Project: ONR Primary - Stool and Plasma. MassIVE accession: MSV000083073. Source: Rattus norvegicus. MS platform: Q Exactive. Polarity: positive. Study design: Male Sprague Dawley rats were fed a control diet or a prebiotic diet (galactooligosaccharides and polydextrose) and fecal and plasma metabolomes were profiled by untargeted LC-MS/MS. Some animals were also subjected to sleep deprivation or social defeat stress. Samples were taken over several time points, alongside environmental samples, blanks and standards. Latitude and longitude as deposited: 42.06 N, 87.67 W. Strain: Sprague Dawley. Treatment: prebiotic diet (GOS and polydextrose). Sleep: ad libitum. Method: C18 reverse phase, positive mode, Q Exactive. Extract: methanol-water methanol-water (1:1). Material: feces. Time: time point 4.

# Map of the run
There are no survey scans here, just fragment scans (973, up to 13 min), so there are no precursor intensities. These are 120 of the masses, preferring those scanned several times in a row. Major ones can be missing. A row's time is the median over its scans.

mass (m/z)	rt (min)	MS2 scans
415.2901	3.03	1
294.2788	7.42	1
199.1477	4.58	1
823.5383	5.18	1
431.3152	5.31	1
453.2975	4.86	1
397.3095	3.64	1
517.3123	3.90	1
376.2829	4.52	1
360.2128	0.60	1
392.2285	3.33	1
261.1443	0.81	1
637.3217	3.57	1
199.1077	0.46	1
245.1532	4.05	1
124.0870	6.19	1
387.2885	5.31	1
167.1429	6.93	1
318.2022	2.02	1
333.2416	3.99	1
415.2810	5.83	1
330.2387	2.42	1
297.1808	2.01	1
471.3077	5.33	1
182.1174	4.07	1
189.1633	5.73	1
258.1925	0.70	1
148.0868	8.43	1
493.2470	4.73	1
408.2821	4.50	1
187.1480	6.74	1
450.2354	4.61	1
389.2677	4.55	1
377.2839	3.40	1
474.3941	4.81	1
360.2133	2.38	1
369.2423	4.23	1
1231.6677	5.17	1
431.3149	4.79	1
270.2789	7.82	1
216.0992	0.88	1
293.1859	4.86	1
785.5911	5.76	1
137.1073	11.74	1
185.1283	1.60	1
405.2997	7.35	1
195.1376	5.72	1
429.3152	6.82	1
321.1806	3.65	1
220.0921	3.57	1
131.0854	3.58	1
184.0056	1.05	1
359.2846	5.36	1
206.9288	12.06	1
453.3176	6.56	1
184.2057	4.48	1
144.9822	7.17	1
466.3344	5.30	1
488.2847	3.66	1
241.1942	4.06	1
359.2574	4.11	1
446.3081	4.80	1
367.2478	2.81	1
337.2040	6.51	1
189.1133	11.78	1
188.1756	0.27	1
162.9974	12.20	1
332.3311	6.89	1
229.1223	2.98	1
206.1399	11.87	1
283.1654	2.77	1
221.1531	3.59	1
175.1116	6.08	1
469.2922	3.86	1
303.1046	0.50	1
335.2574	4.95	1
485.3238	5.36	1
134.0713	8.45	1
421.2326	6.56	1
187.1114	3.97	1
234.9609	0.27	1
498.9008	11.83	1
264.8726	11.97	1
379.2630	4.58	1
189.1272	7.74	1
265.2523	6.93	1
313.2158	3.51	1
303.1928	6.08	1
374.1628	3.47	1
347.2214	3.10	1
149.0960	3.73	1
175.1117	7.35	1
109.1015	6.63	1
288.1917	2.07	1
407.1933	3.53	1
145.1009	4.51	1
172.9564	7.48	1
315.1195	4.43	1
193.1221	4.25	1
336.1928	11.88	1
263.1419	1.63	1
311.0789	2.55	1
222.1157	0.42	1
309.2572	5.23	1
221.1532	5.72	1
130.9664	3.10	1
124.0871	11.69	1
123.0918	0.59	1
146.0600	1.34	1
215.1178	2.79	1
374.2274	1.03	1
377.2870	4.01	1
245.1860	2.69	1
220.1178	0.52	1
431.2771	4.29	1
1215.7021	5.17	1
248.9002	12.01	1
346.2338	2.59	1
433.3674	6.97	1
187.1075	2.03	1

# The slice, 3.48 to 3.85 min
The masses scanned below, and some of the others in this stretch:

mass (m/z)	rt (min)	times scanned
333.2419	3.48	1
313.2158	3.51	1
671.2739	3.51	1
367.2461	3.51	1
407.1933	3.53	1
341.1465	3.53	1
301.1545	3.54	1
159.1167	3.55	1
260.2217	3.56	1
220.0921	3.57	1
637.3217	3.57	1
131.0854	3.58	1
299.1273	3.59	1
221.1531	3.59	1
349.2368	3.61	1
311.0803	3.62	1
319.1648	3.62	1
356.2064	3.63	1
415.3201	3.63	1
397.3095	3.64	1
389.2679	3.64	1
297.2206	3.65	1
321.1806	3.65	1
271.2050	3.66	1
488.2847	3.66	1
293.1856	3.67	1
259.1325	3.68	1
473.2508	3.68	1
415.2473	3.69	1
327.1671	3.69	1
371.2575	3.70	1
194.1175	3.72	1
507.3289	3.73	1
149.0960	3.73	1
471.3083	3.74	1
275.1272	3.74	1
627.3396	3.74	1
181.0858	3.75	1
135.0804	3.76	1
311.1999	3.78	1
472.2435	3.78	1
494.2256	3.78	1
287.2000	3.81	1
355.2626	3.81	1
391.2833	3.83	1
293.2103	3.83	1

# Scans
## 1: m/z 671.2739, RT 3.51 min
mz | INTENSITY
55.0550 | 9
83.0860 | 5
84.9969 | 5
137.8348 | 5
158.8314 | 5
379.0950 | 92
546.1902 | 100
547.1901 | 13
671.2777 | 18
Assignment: Low-mass fragments fit 83.0860 C6H11+, 55.0550 C4H7+. Formula: undetermined. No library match.

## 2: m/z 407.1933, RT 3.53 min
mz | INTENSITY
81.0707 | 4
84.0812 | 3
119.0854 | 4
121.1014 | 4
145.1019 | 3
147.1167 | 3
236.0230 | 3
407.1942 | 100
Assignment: Ion C22H28N2NaO4+, likely [M+Na]+ of C22H28N2O4; structure open. Another ion of the same compound would help confirm this. Estimated probability 0.90.
Annotated peaks: m/z 407.1942 C22H28N2NaO4+ precursor; m/z 147.1167 C11H15+; m/z 145.1019 C11H13+; m/z 121.1014 C9H13+; m/z 119.0854 C9H11+; m/z 84.0812 C5H10N+; m/z 81.0707 C6H9+

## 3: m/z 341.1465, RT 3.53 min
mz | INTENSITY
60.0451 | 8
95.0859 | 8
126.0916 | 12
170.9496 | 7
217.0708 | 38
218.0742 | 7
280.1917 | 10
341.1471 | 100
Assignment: Ion formula probably C17H22N2NaO4+. A better scan would help confirm this. Estimated probability 0.70.
Annotated peaks: m/z 341.1471 C17H22N2NaO4+ precursor; m/z 217.0708 C10H12NNaO3+•; m/z 126.0916 C7H12NO+; m/z 95.0859 C7H11+; m/z 60.0451 C2H6NO+

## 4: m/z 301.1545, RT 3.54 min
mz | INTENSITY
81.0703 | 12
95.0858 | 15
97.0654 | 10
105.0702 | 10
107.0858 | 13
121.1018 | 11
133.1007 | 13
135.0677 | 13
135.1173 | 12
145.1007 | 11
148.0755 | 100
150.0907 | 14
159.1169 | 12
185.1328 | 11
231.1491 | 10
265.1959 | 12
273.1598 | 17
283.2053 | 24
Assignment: Ion formula probably C17H21N2O3+. Estimated probability 0.59.
Annotated peaks: m/z 273.1598 C16H21N2O2+ (loss of CO); m/z 231.1491 C14H19N2O+ (loss of C3H2O2); m/z 185.1328 C14H17+ (loss of C3H4N2O3); m/z 159.1169 C12H15+ (loss of C5H6N2O3); m/z 150.0907 C9H12NO+ (loss of C8H9NO2); m/z 148.0755 C9H10NO+ (loss of C8H11NO2); m/z 145.1007 C11H13+ (loss of C6H8N2O3); m/z 135.1173 C10H15+ (loss of C7H6N2O3); m/z 135.0677 C8H9NO+•; m/z 133.1007 C10H13+ (loss of C7H8N2O3); m/z 121.1018 C9H13+ (loss of C8H8N2O3); m/z 107.0858 C8H11+ (loss of C9H10N2O3); m/z 105.0702 C8H9+ (loss of C9H12N2O3); m/z 97.0654 C6H9O+; m/z 95.0858 C7H11+; m/z 81.0703 C6H9+

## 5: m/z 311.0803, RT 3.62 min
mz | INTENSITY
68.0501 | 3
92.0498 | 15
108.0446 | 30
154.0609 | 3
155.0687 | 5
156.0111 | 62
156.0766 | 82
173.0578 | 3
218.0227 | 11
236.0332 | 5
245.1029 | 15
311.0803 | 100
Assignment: Putatively Sulfadimethoxine (C12H14N4O4S, [M+H]+): COc1cc(NS(=O)(=O)c2ccc(N)cc2)nc(OC)n1 The spectrum does not separate it from Sulfadoxine (COc1ncnc(NS(=O)(=O)c2ccc(N)cc2)c1OC). Class: Benzenoids > Benzene and substituted derivatives.
Annotated peaks: m/z 311.0803 C12H15N4O4S+ precursor; m/z 245.1029 C12H13N4O2+ (loss of H2O2S); m/z 218.0227 C6H8N3O4S+ (loss of C6H7N); m/z 156.0766 C6H10N3O2+ (loss of C6H5NO2S); m/z 156.0111 C6H6NO2S+ (loss of C6H9N3O2); m/z 154.0609 C6H8N3O2+ (loss of C6H7NO2S); m/z 108.0446 C6H6NO+; m/z 92.0498 C6H6N+

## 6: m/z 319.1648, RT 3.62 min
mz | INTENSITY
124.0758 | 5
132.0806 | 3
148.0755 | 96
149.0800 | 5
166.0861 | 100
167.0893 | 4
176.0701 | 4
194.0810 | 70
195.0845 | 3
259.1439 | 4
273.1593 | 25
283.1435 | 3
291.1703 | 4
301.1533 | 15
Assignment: Ion C17H23N2O4+, likely [M+H]+ of C17H22N2O4; structure open. Estimated probability 0.96.
Annotated peaks: m/z 273.1593 C16H21N2O2+ (loss of CH2O2); m/z 194.0810 C10H12NO3+ (loss of C7H11NO); m/z 166.0861 C9H12NO2+ (loss of C8H11NO2); m/z 148.0755 C9H10NO+ (loss of C8H13NO3); m/z 124.0758 C7H10NO+ (loss of C10H13NO3)

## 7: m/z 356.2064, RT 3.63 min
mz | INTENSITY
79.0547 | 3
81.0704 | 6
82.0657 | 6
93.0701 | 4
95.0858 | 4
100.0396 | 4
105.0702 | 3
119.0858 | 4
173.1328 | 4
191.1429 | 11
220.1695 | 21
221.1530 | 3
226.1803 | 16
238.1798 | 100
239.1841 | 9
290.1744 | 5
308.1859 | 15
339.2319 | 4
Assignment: Ion formula probably C18H30NO6+. Estimated probability 0.86.
Annotated peaks: m/z 308.1859 C17H26NO4+ (loss of CH4O2); m/z 290.1744 C17H24NO3+; m/z 238.1798 C14H24NO2+ (loss of C4H6O4); m/z 226.1803 C13H24NO2+ (loss of C5H6O4); m/z 220.1695 C14H22NO+ (loss of C4H8O5); m/z 191.1429 C13H19O+ (loss of C5H11NO5); m/z 100.0396 C4H6NO2+; m/z 95.0858 C7H11+; m/z 82.0657 C5H8N+; m/z 81.0704 C6H9+

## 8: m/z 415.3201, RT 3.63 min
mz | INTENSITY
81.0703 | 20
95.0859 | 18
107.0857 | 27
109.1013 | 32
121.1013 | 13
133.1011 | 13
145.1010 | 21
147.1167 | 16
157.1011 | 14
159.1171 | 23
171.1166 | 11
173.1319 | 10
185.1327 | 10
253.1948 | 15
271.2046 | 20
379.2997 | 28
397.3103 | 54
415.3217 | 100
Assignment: The ion is C27H43O3+. Estimated probability 1.00. Likely class: Steroids and steroid derivatives.
Annotated peaks: m/z 415.3217 C27H43O3+ precursor; m/z 397.3103 C27H41O2+ (loss of H2O); m/z 379.2997 C27H39O+ (loss of 2 H2O); m/z 253.1948 C19H25+ (loss of C8H18O3); m/z 185.1327 C14H17+; m/z 173.1319 C13H17+; m/z 171.1166 C13H15+; m/z 159.1171 C12H15+; m/z 157.1011 C12H13+; m/z 147.1167 C11H15+; m/z 145.1010 C11H13+; m/z 133.1011 C10H13+; m/z 121.1013 C9H13+; m/z 109.1013 C8H13+; m/z 107.0857 C8H11+; m/z 95.0859 C7H11+; m/z 81.0703 C6H9+

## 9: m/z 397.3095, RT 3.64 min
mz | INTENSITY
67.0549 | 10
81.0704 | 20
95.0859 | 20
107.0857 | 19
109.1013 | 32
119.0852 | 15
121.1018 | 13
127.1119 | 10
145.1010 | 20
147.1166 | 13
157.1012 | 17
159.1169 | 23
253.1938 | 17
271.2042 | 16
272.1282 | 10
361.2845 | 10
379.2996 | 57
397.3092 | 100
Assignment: The ion is C27H41O2+. Estimated probability 1.00. Likely class: Steroids and steroid derivatives.
Annotated peaks: m/z 397.3092 C27H41O2+ precursor; m/z 379.2996 C27H39O+ (loss of H2O); m/z 159.1169 C12H15+; m/z 157.1012 C12H13+; m/z 147.1166 C11H15+; m/z 145.1010 C11H13+; m/z 127.1119 C8H15O+; m/z 121.1018 C9H13+; m/z 119.0852 C9H11+; m/z 109.1013 C8H13+; m/z 107.0857 C8H11+; m/z 95.0859 C7H11+; m/z 81.0704 C6H9+; m/z 67.0549 C5H7+

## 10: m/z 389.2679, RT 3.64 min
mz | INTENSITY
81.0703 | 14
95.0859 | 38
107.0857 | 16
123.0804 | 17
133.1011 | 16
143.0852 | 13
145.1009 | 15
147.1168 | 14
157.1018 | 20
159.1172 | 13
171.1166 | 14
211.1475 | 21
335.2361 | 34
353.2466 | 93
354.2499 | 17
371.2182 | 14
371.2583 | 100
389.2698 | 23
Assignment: The ion is C24H37O4+. Estimated probability 1.00. Likely class: Steroids and steroid derivatives.
Annotated peaks: m/z 389.2698 C24H37O4+ precursor; m/z 371.2583 C24H35O3+ (loss of H2O); m/z 353.2466 C24H33O2+ (loss of 2 H2O); m/z 335.2361 C24H31O+ (loss of 3 H2O); m/z 211.1475 C16H19+ (loss of C8H18O4); m/z 171.1166 C13H15+; m/z 159.1172 C12H15+; m/z 157.1018 C12H13+; m/z 147.1168 C11H15+; m/z 145.1009 C11H13+; m/z 143.0852 C11H11+; m/z 133.1011 C10H13+; m/z 123.0804 C8H11O+; m/z 107.0857 C8H11+; m/z 95.0859 C7H11+; m/z 81.0703 C6H9+

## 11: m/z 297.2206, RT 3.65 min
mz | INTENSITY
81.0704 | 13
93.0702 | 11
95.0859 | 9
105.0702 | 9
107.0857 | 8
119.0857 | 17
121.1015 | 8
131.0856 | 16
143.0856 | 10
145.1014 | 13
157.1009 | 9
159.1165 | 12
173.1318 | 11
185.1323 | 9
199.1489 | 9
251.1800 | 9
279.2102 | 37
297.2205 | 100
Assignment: The ion is C21H29O+. Estimated probability 1.00.
Annotated peaks: m/z 297.2205 C21H29O+ precursor; m/z 279.2102 C21H27+ (loss of H2O); m/z 251.1800 C19H23+ (loss of C2H6O); m/z 199.1489 C15H19+ (loss of C6H10O); m/z 185.1323 C14H17+ (loss of C7H12O); m/z 173.1318 C13H17+ (loss of C8H12O); m/z 159.1165 C12H15+ (loss of C9H14O); m/z 157.1009 C12H13+ (loss of C9H16O); m/z 145.1014 C11H13+ (loss of C10H16O); m/z 143.0856 C11H11+ (loss of C10H18O); m/z 131.0856 C10H11+ (loss of C11H18O); m/z 121.1015 C9H13+ (loss of C12H16O); m/z 119.0857 C9H11+ (loss of C12H18O); m/z 107.0857 C8H11+ (loss of C13H18O); m/z 105.0702 C8H9+ (loss of C13H20O); m/z 95.0859 C7H11+; m/z 93.0702 C7H9+; m/z 81.0704 C6H9+
Chance of each structure for C21H30O2 [M+H-H2O]+: 16-Dehydropregnenolone, CC(=O)C1=CCC2C3CC=C4CC(O)CCC4(C)C3CCC12C, p=0.15; 3alpha-Ethynyl-3-hydroxy-5alpha-androstan-17-one, C#CC1(O)CCC2(C)C(CCC3C4CCC(=O)C4(C)CCC32)C1, p=0.06; 17-alpha-Pregn-5-en-20-yne-3-beta,17-beta-diol, C#CC1(O)CCC2C3CC=C4CC(O)CCC4(C)C3CCC21C, p=0.05; C#CCC12CCC3C(CCC4CC(O)CCC43C)C1CCC2=O, p=0.05; CC12CCC3C(CC=C4CC(O)CCC43C)C1CCC2=CC=O, p=0.04; other, p=0.65

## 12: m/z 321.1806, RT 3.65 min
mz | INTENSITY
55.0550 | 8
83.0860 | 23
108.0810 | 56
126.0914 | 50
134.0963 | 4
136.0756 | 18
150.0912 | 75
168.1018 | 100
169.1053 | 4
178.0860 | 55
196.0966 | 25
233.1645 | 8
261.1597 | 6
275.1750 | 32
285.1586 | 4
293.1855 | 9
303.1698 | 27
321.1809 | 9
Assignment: Ion C17H25N2O4+, likely [M+H]+ of C17H24N2O4; structure open. Estimated probability 0.92.
Annotated peaks: m/z 321.1809 C17H25N2O4+ precursor; m/z 303.1698 C17H23N2O3+ (loss of H2O); m/z 293.1855 C16H25N2O3+ (loss of CO); m/z 275.1750 C16H23N2O2+ (loss of CH2O2); m/z 261.1597 C15H21N2O2+ (loss of C2H4O2); m/z 233.1645 C14H21N2O+ (loss of C3H4O3); m/z 196.0966 C10H14NO3+ (loss of C7H11NO); m/z 178.0860 C10H12NO2+ (loss of C7H13NO2); m/z 168.1018 C9H14NO2+ (loss of C8H11NO2); m/z 150.0912 C9H12NO+ (loss of C8H13NO3); m/z 136.0756 C8H10NO+ (loss of C9H15NO3); m/z 126.0914 C7H12NO+ (loss of C10H13NO3); m/z 108.0810 C7H10N+; m/z 83.0860 C6H11+; m/z 55.0550 C4H7+

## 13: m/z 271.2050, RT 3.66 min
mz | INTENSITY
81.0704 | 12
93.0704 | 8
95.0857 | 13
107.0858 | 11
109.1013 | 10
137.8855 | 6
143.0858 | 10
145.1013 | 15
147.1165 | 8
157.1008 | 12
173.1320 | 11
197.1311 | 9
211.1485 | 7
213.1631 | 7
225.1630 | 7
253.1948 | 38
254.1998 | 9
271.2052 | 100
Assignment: The ion is C19H27O+. Estimated probability 1.00. Likely class: Steroids and steroid derivatives.
Annotated peaks: m/z 271.2052 C19H27O+ precursor; m/z 253.1948 C19H25+ (loss of H2O); m/z 225.1630 C17H21+ (loss of C2H6O); m/z 213.1631 C16H21+ (loss of C3H6O); m/z 211.1485 C16H19+ (loss of C3H8O); m/z 173.1320 C13H17+ (loss of C6H10O); m/z 157.1008 C12H13+ (loss of C7H14O); m/z 147.1165 C11H15+ (loss of C8H12O); m/z 145.1013 C11H13+ (loss of C8H14O); m/z 143.0858 C11H11+ (loss of C8H16O); m/z 109.1013 C8H13+ (loss of C11H14O); m/z 107.0858 C8H11+ (loss of C11H16O); m/z 95.0857 C7H11+ (loss of C12H16O); m/z 93.0704 C7H9+ (loss of C12H18O); m/z 81.0704 C6H9+ (loss of C13H18O)

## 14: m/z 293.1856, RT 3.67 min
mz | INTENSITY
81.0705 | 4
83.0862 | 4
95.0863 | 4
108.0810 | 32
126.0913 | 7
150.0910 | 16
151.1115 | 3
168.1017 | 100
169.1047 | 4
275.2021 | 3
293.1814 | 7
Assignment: The ion is C16H25N2O3+. Estimated probability 0.98.
Annotated peaks: m/z 168.1017 C9H14NO2+ (loss of C7H11NO); m/z 150.0910 C9H12NO+ (loss of C7H13NO2); m/z 126.0913 C7H12NO+ (loss of C9H13NO2); m/z 108.0810 C7H10N+ (loss of C9H15NO3)

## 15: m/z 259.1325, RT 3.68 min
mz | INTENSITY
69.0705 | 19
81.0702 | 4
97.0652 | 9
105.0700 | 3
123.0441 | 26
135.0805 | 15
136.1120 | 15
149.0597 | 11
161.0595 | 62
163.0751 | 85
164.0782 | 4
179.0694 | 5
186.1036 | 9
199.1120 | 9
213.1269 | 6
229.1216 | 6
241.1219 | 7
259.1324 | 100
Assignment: The ion is C16H19O3+. Estimated probability 1.00.
Annotated peaks: m/z 259.1324 C16H19O3+ precursor; m/z 241.1219 C16H17O2+ (loss of H2O); m/z 229.1216 C15H17O2+ (loss of CH2O); m/z 213.1269 C15H17O+ (loss of CH2O2); m/z 199.1120 C14H15O+ (loss of C2H4O2); m/z 186.1036 C13H14O+•; m/z 163.0751 C10H11O2+ (loss of C6H8O); m/z 161.0595 C10H9O2+ (loss of C6H10O); m/z 149.0597 C9H9O2+ (loss of C7H10O); m/z 135.0805 C9H11O+ (loss of C7H8O2); m/z 123.0441 C7H7O2+ (loss of C9H12O); m/z 105.0700 C8H9+ (loss of C8H10O3); m/z 97.0652 C6H9O+ (loss of C10H10O2); m/z 81.0702 C6H9+ (loss of C10H10O3); m/z 69.0705 C5H9+ (loss of C11H10O3)

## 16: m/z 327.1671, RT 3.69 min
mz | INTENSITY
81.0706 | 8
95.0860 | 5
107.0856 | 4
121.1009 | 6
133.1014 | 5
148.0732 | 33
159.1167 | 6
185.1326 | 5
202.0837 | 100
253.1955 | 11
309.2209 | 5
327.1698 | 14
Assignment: The ion is C17H24N2NaO3+. Another ion of the same compound would help confirm this. Estimated probability 0.90.
Annotated peaks: m/z 327.1698 C17H24N2NaO3+ precursor; m/z 202.0837 C10H13NNaO2+ (loss of C7H11NO); m/z 185.1326 C14H17+ (loss of C3H7N2NaO3); m/z 159.1167 C12H15+ (loss of C5H9N2NaO3); m/z 148.0732 C7H11NNaO+ (loss of C10H13NO2); m/z 133.1014 C10H13+ (loss of C7H11N2NaO3); m/z 121.1009 C9H13+; m/z 107.0856 C8H11+; m/z 95.0860 C7H11+; m/z 81.0706 C6H9+

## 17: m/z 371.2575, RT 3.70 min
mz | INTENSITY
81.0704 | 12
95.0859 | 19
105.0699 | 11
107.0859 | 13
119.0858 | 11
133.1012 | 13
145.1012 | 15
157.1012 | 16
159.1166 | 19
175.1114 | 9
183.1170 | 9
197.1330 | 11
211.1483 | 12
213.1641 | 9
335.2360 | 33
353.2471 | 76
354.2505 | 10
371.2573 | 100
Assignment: The ion is C24H35O3+. Estimated probability 1.00. Likely class: Steroids and steroid derivatives.
Annotated peaks: m/z 371.2573 C24H35O3+ precursor; m/z 353.2471 C24H33O2+ (loss of H2O); m/z 335.2360 C24H31O+ (loss of 2 H2O); m/z 213.1641 C16H21+ (loss of C8H14O3); m/z 211.1483 C16H19+ (loss of C8H16O3); m/z 197.1330 C15H17+ (loss of C9H18O3); m/z 183.1170 C14H15+ (loss of C10H20O3); m/z 175.1114 C12H15O+ (loss of C12H20O2); m/z 159.1166 C12H15+; m/z 157.1012 C12H13+; m/z 145.1012 C11H13+; m/z 133.1012 C10H13+; m/z 119.0858 C9H11+; m/z 107.0859 C8H11+; m/z 105.0699 C8H9+; m/z 95.0859 C7H11+; m/z 81.0704 C6H9+

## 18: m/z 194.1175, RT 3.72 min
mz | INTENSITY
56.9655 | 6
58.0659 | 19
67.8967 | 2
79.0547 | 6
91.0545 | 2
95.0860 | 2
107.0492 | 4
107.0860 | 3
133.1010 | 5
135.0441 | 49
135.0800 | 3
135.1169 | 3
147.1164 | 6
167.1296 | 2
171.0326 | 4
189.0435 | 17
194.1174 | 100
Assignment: The ion is C11H16NO2+. Estimated probability 1.00.
Annotated peaks: m/z 194.1174 C11H16NO2+ precursor; m/z 135.1169 C10H15+ (loss of CHNO2); m/z 135.0800 C9H11O+ (loss of C2H5NO); m/z 135.0441 C8H7O2+ (loss of C3H9N); m/z 133.1010 C10H13+ (loss of CH3NO2); m/z 107.0860 C8H11+ (loss of C3H5NO2); m/z 107.0492 C7H7O+ (loss of C4H9NO); m/z 95.0860 C7H11+ (loss of C4H5NO2); m/z 91.0545 C7H7+ (loss of C4H9NO2); m/z 79.0547 C6H7+ (loss of C5H9NO2); m/z 58.0659 C3H8N+ (loss of C8H8O2)
Chance of each structure for C11H16NO2 [M]+: (4-carboxyphenyl)methyl-trimethylazanium, C[N+](C)(C)Cc1ccc(C(=O)O)cc1, p=0.25; (3-carboxyphenyl)methyl-trimethylazanium, C[N+](C)(C)Cc1cccc(C(=O)O)c1, p=0.13; other, p=0.62

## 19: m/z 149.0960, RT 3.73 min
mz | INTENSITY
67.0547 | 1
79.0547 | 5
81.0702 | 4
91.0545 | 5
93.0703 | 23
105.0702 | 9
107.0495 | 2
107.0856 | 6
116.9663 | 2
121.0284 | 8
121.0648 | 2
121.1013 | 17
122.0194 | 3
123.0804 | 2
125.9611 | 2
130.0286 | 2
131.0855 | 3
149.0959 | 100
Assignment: The ion is C10H13O+. Estimated probability 1.00.
Annotated peaks: m/z 149.0959 C10H13O+ precursor; m/z 131.0855 C10H11+ (loss of H2O); m/z 123.0804 C8H11O+ (loss of C2H2); m/z 121.1013 C9H13+ (loss of CO); m/z 121.0648 C8H9O+ (loss of C2H4); m/z 107.0856 C8H11+ (loss of C2H2O); m/z 107.0495 C7H7O+ (loss of C3H6); m/z 105.0702 C8H9+ (loss of C2H4O); m/z 93.0703 C7H9+ (loss of C3H4O); m/z 91.0545 C7H7+ (loss of C3H6O); m/z 81.0702 C6H9+ (loss of C4H4O); m/z 79.0547 C6H7+ (loss of C4H6O); m/z 67.0547 C5H7+ (loss of C5H6O)
Chance of each structure for C10H14O2 [M+H-H2O]+: Perillic acid, C=C(C)C1CC=C(C(=O)O)CC1, p=0.22; suspensolide, CC1=CCOC(=O)CC=CCC1, p=0.04; other, p=0.74

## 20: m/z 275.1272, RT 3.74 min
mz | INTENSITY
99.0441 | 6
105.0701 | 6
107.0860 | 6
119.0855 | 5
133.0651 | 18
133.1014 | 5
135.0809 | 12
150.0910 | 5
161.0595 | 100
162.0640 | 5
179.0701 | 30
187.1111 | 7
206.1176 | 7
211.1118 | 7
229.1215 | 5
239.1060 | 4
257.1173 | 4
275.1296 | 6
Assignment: The ion is C16H19O4+. Estimated probability 0.96.
Annotated peaks: m/z 275.1296 C16H19O4+ precursor; m/z 257.1173 C16H17O3+ (loss of H2O); m/z 239.1060 C16H15O2+ (loss of 2 H2O); m/z 229.1215 C15H17O2+ (loss of CH2O2); m/z 211.1118 C15H15O+ (loss of CH2O2 + H2O); m/z 187.1111 C13H15O+ (loss of C3H4O3); m/z 179.0701 C10H11O3+ (loss of C6H8O); m/z 161.0595 C10H9O2+ (loss of C6H10O2); m/z 135.0809 C9H11O+ (loss of C7H8O3); m/z 133.1014 C10H13+ (loss of C6H6O4); m/z 133.0651 C9H9O+ (loss of C7H10O3); m/z 119.0855 C9H11+ (loss of C7H8O4); m/z 107.0860 C8H11+ (loss of C8H8O4); m/z 105.0701 C8H9+ (loss of C8H10O4); m/z 99.0441 C5H7O2+ (loss of C11H12O2)

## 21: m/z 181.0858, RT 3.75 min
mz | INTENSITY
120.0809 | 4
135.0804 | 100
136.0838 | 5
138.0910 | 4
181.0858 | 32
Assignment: The ion is C10H13O3+. Estimated probability 1.00.
Annotated peaks: m/z 181.0858 C10H13O3+ precursor; m/z 135.0804 C9H11O+ (loss of CH2O2)

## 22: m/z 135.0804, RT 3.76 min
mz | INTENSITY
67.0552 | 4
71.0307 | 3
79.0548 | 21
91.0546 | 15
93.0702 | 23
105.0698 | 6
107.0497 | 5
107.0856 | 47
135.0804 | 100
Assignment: The ion is C9H11O+. Estimated probability 1.00.
Annotated peaks: m/z 135.0804 C9H11O+ precursor; m/z 107.0856 C8H11+ (loss of CO); m/z 107.0497 C7H7O+ (loss of C2H4); m/z 105.0698 C8H9+ (loss of CH2O); m/z 93.0702 C7H9+ (loss of C2H2O); m/z 91.0546 C7H7+ (loss of C2H4O); m/z 79.0548 C6H7+ (loss of C3H4O); m/z 67.0552 C5H7+ (loss of C4H4O)

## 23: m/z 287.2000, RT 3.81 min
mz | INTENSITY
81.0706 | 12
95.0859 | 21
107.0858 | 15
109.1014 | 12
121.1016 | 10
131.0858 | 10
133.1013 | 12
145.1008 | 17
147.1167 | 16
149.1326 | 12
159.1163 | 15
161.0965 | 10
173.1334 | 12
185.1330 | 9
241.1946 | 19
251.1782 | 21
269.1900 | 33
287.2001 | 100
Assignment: The ion is C19H27O2+. Estimated probability 1.00.
Annotated peaks: m/z 287.2001 C19H27O2+ precursor; m/z 269.1900 C19H25O+ (loss of H2O); m/z 241.1946 C18H25+ (loss of CH2O2); m/z 185.1330 C14H17+ (loss of C5H10O2); m/z 173.1334 C13H17+ (loss of C6H10O2); m/z 161.0965 C11H13O+ (loss of C8H14O); m/z 159.1163 C12H15+ (loss of C7H12O2); m/z 149.1326 C11H17+ (loss of C8H10O2); m/z 147.1167 C11H15+ (loss of C8H12O2); m/z 145.1008 C11H13+ (loss of C8H14O2); m/z 133.1013 C10H13+ (loss of C9H14O2); m/z 131.0858 C10H11+ (loss of C9H16O2); m/z 121.1016 C9H13+ (loss of C10H14O2); m/z 109.1014 C8H13+ (loss of C11H14O2); m/z 107.0858 C8H11+ (loss of C11H16O2); m/z 95.0859 C7H11+ (loss of C12H16O2); m/z 81.0706 C6H9+

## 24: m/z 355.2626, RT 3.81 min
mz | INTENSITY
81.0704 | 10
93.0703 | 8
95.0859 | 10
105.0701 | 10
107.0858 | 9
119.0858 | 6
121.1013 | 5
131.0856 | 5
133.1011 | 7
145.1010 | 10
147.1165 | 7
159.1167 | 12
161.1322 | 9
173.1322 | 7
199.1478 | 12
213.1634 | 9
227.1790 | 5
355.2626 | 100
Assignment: The ion is C24H35O2+. Estimated probability 1.00. Likely class: Steroids and steroid derivatives.
Annotated peaks: m/z 355.2626 C24H35O2+ precursor; m/z 227.1790 C17H23+ (loss of C7H12O2); m/z 213.1634 C16H21+ (loss of C8H14O2); m/z 199.1478 C15H19+ (loss of C9H16O2); m/z 173.1322 C13H17+ (loss of C11H18O2); m/z 161.1322 C12H17+ (loss of C12H18O2); m/z 159.1167 C12H15+ (loss of C12H20O2); m/z 147.1165 C11H15+; m/z 145.1010 C11H13+; m/z 133.1011 C10H13+; m/z 131.0856 C10H11+; m/z 121.1013 C9H13+; m/z 119.0858 C9H11+; m/z 107.0858 C8H11+; m/z 105.0701 C8H9+; m/z 95.0859 C7H11+; m/z 93.0703 C7H9+; m/z 81.0704 C6H9+

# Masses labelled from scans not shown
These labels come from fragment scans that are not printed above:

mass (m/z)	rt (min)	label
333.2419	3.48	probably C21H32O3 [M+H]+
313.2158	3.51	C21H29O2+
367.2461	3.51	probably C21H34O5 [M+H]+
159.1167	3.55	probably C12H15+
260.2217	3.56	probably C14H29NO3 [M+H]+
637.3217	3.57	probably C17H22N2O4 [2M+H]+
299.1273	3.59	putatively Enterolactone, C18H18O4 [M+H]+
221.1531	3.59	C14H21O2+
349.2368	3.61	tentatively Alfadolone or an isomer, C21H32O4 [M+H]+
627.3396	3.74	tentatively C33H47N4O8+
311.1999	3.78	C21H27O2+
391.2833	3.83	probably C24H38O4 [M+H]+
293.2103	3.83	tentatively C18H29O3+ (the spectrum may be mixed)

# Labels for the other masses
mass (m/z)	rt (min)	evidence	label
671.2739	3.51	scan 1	unknown
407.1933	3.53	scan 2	probably C22H28N2O4 [M+Na]+
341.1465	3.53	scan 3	tentatively C17H22N2NaO4+
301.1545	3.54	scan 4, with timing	probably [M+H-H2O]+ of the molecule that gives 319.1648 (C17H22N2O4)
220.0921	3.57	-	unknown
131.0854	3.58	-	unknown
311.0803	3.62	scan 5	putatively Sulfadimethoxine or an isomer, C12H14N4O4S [M+H]+, often an added standard
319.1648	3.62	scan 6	probably C17H22N2O4 [M+H]+
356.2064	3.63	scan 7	tentatively C18H30NO6+
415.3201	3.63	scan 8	C27H43O3+
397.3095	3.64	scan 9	C27H41O2+
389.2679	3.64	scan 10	C24H37O4+
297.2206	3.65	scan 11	C21H29O+
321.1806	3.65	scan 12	probably C17H24N2O4 [M+H]+
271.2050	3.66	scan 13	C19H27O+
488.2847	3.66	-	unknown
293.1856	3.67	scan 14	C16H25N2O3+
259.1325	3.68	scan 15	C16H19O3+
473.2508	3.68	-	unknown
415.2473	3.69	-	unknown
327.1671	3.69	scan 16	probably C17H24N2NaO3+
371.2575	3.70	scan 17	C24H35O3+
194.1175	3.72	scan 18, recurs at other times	C11H16NO2+ (perhaps background, or a peak's tail)
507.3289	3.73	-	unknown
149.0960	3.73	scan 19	C10H13O+
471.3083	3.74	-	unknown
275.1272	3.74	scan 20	C16H19O4+
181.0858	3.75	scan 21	C10H13O3+
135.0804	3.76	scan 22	C9H11O+
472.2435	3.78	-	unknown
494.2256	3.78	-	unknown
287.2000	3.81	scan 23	C19H27O2+
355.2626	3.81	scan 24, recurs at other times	C24H35O2+ (perhaps background, or a peak's tail)

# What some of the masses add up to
- At 3.62 min, 2 masses probably come from one molecule, C17H22N2O4: 319.1648 [M+H]+ and 301.1545 [M+H-H2O]+.